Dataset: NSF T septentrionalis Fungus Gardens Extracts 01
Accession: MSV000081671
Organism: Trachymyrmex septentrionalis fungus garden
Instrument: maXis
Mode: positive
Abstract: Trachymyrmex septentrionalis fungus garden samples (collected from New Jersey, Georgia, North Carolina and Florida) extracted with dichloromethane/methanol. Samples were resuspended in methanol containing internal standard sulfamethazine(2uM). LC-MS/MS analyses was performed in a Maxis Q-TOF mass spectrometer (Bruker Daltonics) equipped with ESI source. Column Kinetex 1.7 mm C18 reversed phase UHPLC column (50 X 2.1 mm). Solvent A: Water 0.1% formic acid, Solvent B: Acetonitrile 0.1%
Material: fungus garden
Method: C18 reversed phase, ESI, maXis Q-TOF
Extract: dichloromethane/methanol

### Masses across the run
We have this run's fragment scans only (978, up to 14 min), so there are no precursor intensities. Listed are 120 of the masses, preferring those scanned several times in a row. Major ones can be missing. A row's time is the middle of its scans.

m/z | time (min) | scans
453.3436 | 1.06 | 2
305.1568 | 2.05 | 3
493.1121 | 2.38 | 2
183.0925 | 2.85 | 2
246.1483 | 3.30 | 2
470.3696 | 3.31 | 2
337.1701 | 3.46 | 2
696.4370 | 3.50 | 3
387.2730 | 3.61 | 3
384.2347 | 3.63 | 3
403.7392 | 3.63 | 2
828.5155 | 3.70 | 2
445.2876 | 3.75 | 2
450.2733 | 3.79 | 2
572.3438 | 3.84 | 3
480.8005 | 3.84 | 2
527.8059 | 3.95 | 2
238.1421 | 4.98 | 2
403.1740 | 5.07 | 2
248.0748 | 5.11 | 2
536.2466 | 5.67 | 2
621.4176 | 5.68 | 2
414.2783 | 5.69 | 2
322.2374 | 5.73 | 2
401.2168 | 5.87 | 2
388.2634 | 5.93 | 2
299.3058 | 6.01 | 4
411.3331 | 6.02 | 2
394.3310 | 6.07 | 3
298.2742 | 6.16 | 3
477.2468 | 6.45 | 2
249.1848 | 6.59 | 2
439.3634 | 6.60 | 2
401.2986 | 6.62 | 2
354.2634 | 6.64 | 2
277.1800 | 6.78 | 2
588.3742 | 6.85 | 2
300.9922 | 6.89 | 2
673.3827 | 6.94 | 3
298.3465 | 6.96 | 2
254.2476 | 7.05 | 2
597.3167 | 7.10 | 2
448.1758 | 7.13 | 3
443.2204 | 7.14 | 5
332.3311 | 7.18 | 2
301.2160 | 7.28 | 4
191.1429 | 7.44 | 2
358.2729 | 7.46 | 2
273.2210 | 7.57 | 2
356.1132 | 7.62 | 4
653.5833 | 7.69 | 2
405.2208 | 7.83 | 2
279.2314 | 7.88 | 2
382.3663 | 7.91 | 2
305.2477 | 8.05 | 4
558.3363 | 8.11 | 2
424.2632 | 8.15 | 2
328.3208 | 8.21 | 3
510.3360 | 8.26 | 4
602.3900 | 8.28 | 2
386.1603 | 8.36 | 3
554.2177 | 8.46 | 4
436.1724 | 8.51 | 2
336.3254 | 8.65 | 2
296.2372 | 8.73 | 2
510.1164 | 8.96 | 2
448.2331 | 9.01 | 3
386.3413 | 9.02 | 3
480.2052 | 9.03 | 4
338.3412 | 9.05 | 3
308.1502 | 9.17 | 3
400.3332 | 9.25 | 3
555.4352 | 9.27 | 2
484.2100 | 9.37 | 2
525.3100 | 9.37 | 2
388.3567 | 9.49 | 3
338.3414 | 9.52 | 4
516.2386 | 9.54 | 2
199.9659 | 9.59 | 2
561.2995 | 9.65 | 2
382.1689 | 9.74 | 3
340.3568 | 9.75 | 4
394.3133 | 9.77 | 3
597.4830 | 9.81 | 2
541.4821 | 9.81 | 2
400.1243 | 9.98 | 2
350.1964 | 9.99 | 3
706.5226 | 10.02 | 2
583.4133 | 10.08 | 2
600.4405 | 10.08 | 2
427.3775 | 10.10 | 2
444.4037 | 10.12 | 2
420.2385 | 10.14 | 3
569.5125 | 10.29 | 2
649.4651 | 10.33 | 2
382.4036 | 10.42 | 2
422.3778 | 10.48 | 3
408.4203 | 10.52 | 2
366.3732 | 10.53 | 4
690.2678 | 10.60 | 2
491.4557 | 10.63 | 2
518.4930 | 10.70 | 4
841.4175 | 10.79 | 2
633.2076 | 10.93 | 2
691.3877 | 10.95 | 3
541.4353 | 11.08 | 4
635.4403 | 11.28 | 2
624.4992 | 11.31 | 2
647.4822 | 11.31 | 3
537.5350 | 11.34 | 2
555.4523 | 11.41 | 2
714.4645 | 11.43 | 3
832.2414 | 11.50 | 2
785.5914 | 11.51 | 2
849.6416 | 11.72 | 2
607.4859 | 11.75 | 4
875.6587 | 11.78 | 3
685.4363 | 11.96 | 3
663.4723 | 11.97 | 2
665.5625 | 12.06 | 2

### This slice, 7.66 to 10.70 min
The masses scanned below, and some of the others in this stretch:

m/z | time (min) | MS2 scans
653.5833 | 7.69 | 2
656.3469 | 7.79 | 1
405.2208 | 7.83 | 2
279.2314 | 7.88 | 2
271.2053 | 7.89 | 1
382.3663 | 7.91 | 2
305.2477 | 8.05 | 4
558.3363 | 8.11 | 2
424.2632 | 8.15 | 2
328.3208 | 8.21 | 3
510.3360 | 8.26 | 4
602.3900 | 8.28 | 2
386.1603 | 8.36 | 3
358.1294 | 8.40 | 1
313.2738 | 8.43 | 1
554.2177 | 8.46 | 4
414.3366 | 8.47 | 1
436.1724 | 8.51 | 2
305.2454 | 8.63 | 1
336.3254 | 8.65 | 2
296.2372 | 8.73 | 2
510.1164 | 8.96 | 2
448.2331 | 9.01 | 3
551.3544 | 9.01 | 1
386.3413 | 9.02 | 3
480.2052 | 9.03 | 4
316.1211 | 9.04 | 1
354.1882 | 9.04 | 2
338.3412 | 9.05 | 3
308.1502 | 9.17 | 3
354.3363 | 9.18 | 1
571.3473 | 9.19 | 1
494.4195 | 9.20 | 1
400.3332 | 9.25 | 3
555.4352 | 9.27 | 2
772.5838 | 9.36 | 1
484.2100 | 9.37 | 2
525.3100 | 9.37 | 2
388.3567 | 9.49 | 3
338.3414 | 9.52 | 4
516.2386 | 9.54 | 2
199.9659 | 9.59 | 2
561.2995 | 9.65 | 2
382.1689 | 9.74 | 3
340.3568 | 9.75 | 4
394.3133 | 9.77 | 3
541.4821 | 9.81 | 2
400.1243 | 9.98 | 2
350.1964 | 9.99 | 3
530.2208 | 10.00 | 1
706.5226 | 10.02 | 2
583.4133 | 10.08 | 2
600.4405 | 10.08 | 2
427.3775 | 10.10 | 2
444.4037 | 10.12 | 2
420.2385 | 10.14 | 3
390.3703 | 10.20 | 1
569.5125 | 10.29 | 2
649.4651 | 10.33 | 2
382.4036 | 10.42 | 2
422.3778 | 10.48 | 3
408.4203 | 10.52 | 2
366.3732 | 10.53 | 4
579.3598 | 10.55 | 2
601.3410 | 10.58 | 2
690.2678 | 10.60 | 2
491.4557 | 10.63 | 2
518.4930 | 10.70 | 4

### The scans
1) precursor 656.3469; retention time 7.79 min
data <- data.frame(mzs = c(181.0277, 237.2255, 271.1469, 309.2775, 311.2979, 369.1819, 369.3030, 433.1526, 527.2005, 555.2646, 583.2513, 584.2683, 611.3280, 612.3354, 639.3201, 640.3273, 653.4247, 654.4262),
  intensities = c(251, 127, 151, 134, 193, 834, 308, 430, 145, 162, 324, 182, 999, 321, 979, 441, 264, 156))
Mass differences fit NH3 to 639.3201. Tentative formulas, best first: C42H46N3O4+ 0.51. If C42H46N3O4+: assigned ions: 639.3201 C42H43N2O4+, 611.3280 C41H43N2O3+, 555.2646 C37H35N2O3+, 433.1526 C28H21N2O3+, 369.1819 C21H25N2O4+, 271.1469 C21H19+. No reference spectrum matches.

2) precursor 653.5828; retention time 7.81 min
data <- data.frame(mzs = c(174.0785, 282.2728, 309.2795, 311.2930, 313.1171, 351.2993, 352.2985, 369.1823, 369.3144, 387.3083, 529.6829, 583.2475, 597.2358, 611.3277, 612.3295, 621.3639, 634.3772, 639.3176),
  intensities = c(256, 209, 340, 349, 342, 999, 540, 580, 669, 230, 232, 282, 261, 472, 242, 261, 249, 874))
Best ion formula, uncertain: C39H77N2O5+. Some main peaks are unassigned, so the spectrum may be mixed.

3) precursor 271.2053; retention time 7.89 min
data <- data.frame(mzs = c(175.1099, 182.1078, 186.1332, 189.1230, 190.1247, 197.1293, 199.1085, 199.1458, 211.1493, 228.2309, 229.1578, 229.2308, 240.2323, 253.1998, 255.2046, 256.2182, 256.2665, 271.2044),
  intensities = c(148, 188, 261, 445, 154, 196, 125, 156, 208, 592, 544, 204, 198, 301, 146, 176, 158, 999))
Best ion formula, uncertain: C19H27O+. A better scan would help confirm this. Some main peaks are unassigned, so the spectrum may be mixed.

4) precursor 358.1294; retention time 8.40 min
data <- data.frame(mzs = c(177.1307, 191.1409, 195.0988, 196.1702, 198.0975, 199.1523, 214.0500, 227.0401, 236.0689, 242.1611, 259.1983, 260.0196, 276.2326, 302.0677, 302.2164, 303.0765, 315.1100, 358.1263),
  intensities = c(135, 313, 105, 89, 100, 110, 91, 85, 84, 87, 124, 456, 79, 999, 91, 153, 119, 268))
Mass differences fit C4H8 to 302.0677. Tentative formulas, best first: C14H25NNaO6S+ 0.11. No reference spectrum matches.

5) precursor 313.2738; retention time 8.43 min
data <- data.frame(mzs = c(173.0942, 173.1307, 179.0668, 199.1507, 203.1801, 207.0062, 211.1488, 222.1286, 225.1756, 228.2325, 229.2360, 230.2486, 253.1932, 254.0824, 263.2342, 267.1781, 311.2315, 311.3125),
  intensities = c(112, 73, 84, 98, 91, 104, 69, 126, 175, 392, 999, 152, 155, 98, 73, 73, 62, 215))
Best ion formula, uncertain: C19H37O3+. Possibly formed in the source. Some main peaks are unassigned, so the spectrum may be mixed.

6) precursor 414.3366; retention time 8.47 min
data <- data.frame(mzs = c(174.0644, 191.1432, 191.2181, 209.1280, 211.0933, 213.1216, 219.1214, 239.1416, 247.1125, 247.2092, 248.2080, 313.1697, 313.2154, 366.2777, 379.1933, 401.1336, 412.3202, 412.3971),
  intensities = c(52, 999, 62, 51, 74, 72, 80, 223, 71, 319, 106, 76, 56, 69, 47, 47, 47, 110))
The ion is C27H44NO2+. Confidence 0.93.
Assigned peaks: 191.1432: C13H19O+; 313.2154: C21H29O2+; 366.2777: C25H36NO+

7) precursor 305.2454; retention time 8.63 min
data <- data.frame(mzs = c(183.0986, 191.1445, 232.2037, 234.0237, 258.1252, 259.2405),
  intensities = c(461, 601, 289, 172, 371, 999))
Best ion formula, uncertain: C18H34NaO2+. This ion alone may not settle the call.

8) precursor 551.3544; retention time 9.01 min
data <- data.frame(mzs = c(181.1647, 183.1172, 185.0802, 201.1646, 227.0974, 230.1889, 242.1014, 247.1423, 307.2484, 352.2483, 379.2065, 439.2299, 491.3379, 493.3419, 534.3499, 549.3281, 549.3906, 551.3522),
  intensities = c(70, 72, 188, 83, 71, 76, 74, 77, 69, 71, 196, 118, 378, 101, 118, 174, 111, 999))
Best ion formula, uncertain: C29H52NaO8+.

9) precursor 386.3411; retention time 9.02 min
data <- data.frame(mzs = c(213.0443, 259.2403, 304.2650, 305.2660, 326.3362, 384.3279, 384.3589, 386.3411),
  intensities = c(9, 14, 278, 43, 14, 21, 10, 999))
Best ion formula, uncertain: C26H44NO+. A better scan would help confirm this.

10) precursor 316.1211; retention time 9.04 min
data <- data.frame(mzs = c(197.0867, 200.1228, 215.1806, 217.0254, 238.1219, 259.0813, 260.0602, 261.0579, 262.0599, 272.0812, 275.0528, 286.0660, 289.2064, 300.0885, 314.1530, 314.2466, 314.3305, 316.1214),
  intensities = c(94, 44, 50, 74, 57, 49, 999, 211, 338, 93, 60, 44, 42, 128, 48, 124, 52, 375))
Best ion formula, uncertain: C17H19ClN3O+. A better scan would help confirm this.

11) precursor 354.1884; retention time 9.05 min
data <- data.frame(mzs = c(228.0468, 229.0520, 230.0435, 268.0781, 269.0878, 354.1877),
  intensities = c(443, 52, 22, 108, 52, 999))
Tentative formulas, best first: C22H28NOS+ 0.46. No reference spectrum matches.

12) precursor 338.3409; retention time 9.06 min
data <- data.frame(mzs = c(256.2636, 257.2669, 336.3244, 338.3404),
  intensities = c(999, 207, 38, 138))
Likely N-cyclohexylhexadecanamide, CCCCCCCCCCCCCCCC(=O)NC1CCCCC1 or a close isomer (C22H43NO, [M+H]+). Confidence 0.74. Likely class: Fatty Acyls.
Assigned peaks: 256.2636: C16H34NO+ (C6H10 lost); 338.3404: C22H44NO+ precursor

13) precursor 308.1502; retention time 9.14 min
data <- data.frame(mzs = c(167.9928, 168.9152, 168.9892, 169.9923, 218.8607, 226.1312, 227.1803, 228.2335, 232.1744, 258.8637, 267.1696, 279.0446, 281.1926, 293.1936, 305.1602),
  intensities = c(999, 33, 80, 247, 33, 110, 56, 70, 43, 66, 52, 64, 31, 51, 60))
Best ion formula, uncertain: C17H26NS2+. A better scan would help confirm this. Confidence 0.70.
Ranked candidates for C17H25NS2 [M+H]+: 24% 2-decylsulfanyl-1,3-benzothiazole, CCCCCCCCCCSc1nc2ccccc2s1; 76% something else
Assigned peaks: 167.9928: C7H6NS2+; 227.1803: C17H23+ (H3NS2 lost)

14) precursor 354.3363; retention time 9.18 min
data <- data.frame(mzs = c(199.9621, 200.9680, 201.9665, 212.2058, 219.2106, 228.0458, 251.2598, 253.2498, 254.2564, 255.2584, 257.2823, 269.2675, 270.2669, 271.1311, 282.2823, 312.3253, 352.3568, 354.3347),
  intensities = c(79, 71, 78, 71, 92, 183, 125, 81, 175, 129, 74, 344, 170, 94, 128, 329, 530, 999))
Best ion formula, uncertain: C22H44NO2+.

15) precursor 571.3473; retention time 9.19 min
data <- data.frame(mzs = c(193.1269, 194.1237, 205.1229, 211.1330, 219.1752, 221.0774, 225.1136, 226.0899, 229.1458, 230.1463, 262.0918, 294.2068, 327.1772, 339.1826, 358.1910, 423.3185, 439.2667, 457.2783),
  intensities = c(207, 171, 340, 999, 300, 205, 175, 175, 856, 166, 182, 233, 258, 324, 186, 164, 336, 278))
Best ion formula, uncertain: C30H51O10+. A better scan would help confirm this.

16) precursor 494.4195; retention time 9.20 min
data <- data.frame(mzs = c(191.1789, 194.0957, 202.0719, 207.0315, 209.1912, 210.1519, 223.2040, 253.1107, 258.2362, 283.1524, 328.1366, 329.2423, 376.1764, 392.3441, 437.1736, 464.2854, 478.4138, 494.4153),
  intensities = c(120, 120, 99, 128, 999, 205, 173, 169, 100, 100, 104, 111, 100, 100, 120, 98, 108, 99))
Best ion formula, uncertain: C30H56NO4+.

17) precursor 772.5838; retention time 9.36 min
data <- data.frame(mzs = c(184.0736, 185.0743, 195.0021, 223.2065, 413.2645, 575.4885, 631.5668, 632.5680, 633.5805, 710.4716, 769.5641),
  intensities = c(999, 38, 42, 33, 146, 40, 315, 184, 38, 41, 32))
The ion is C43H83NO8P+. Confidence 0.97.
Assigned peaks: 184.0736: C5H15NO4P+; 413.2645: C19H42O7P+; 631.5668: C41H75O4+

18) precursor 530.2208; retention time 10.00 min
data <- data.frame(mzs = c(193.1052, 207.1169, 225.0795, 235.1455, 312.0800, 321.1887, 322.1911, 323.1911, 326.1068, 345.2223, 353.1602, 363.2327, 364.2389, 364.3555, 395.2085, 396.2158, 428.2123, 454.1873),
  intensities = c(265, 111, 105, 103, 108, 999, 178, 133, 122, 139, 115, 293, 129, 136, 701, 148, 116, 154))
Tentative formulas, best first: C28H36NO7S+ 0.24. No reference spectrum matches.

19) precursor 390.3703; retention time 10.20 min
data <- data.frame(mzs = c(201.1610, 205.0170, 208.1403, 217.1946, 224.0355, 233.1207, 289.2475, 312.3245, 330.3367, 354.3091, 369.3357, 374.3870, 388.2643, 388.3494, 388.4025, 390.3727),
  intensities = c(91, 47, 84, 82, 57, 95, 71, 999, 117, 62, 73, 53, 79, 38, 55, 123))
Ion C24H49NNaO+, likely [M+Na]+ of C24H49NO; structure open. Confidence 0.91. Likely class: Fatty Acyls. This ion alone may not settle the call.
Assigned peaks: 312.3245: C20H42NO+ (C4H7Na lost); 390.3727: C24H49NNaO+ precursor

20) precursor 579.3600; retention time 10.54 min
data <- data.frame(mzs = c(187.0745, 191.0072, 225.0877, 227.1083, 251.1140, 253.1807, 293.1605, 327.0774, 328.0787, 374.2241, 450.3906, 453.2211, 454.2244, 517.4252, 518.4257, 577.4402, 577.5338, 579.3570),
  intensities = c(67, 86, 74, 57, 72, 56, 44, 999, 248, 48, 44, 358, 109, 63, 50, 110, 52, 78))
Best ion formula, uncertain: C36H52O4P+. Confidence 0.54. Likely class: Organic phosphoric acids and derivatives.
Ranked candidates for C36H51O4P [M+H]+: 15% bis(2-nonylphenyl) phenyl phosphate, CCCCCCCCCc1ccccc1OP(=O)(Oc1ccccc1)Oc1ccccc1CCCCCCCCC; 7% bis(4-nonylphenyl) phenyl phosphate, CCCCCCCCCc1ccc(OP(=O)(Oc2ccccc2)Oc2ccc(CCCCCCCCC)cc2)cc1; 78% something else
Assigned peaks: 327.0774: C18H16O4P+; 579.3570: C36H52O4P+ precursor

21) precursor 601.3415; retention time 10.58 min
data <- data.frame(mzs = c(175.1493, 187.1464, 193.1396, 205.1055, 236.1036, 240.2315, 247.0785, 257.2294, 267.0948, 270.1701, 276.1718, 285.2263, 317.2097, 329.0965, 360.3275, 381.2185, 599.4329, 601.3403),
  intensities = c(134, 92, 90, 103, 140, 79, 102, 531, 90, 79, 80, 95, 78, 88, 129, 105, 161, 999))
Best ion formula, uncertain: C36H51NaO4P+. This ion alone may not settle the call.

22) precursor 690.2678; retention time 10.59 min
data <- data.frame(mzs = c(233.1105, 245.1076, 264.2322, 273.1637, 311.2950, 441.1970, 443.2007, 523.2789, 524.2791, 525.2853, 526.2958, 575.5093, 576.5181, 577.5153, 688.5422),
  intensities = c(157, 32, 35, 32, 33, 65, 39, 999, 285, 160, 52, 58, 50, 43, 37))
Tentative formulas, best first: C33H44N3O11S+ 0.09. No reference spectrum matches.

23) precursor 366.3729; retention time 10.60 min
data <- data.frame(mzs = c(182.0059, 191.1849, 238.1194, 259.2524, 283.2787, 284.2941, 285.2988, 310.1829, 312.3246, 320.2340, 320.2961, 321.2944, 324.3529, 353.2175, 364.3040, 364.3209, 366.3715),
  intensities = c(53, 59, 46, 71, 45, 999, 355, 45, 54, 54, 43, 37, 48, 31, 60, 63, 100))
Best ion formula, uncertain: C24H48NO+. Confidence 0.75.
Assigned peaks: 284.2941: C18H38NO+ (C6H10 lost); 312.3246: C20H42NO+ (C4H6 lost); 366.3715: C24H48NO+ precursor

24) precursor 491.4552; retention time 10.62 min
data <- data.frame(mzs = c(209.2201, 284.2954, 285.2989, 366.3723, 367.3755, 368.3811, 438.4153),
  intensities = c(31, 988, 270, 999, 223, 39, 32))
Tentative formulas, best first: C31H59N2O2+ 0.19. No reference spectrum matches.

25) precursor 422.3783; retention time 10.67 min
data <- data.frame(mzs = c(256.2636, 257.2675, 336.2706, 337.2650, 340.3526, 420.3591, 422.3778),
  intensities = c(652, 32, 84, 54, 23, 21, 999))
Best ion formula, uncertain: C30H48N+. A better scan would help confirm this.

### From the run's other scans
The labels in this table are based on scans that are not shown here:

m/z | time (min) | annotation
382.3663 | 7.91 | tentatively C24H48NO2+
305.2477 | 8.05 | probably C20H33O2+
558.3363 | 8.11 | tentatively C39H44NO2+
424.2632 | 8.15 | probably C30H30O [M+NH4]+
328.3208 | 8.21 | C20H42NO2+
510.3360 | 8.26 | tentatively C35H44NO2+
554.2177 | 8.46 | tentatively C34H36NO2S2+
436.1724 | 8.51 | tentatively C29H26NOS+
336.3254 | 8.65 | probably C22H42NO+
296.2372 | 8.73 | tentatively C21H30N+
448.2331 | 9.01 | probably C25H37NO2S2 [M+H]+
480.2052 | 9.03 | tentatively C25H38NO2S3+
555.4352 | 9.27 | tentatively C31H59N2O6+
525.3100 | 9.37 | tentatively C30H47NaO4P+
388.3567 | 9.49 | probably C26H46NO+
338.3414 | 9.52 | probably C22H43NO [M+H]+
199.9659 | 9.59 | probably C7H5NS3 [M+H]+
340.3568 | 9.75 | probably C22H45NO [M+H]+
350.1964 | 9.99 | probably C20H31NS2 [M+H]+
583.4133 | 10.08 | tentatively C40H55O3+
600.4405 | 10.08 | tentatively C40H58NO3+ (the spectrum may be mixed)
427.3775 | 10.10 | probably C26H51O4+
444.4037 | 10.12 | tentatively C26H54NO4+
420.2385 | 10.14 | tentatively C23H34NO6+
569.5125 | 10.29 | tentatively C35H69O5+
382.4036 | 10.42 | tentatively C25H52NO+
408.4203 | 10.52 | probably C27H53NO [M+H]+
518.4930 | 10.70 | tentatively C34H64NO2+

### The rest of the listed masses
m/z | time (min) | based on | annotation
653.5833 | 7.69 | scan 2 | tentatively C39H77N2O5+ (the spectrum may be mixed)
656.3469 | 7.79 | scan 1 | not assigned
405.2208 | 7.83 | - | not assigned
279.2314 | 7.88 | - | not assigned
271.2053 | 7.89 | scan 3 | tentatively C19H27O+ (the spectrum may be mixed)
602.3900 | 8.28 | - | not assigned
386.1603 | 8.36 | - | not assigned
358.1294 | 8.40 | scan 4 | not assigned
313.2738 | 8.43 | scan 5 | tentatively C19H37O3+ (the spectrum may be mixed)
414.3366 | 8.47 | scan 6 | C27H44NO2+
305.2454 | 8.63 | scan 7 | tentatively C18H34NaO2+
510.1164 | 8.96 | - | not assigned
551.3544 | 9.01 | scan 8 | tentatively C29H52NaO8+
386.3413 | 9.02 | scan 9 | tentatively C26H44NO+
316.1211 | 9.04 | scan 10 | tentatively C17H19ClN3O+
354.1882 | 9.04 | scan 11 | not assigned
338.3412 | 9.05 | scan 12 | likely N-cyclohexylhexadecanamide or an isomer, C22H43NO [M+H]+, usually a lab contaminant
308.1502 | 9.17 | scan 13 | tentatively C17H26NS2+
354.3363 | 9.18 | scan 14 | tentatively C22H44NO2+
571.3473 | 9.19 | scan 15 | tentatively C30H51O10+
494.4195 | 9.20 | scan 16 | tentatively C30H56NO4+
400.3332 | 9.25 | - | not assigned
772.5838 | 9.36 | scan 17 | C43H83NO8P+
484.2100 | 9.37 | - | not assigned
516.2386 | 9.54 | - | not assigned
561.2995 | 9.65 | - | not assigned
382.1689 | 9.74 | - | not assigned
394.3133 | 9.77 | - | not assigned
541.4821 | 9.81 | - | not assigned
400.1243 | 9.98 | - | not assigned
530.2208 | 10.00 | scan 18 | not assigned
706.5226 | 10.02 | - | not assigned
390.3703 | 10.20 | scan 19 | probably C24H49NO [M+Na]+
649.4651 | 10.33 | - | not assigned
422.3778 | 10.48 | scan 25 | tentatively C30H48N+
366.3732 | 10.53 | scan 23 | tentatively C24H48NO+
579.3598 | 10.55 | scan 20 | tentatively C36H52O4P+
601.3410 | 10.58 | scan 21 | tentatively C36H51NaO4P+
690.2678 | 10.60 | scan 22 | not assigned
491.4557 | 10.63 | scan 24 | not assigned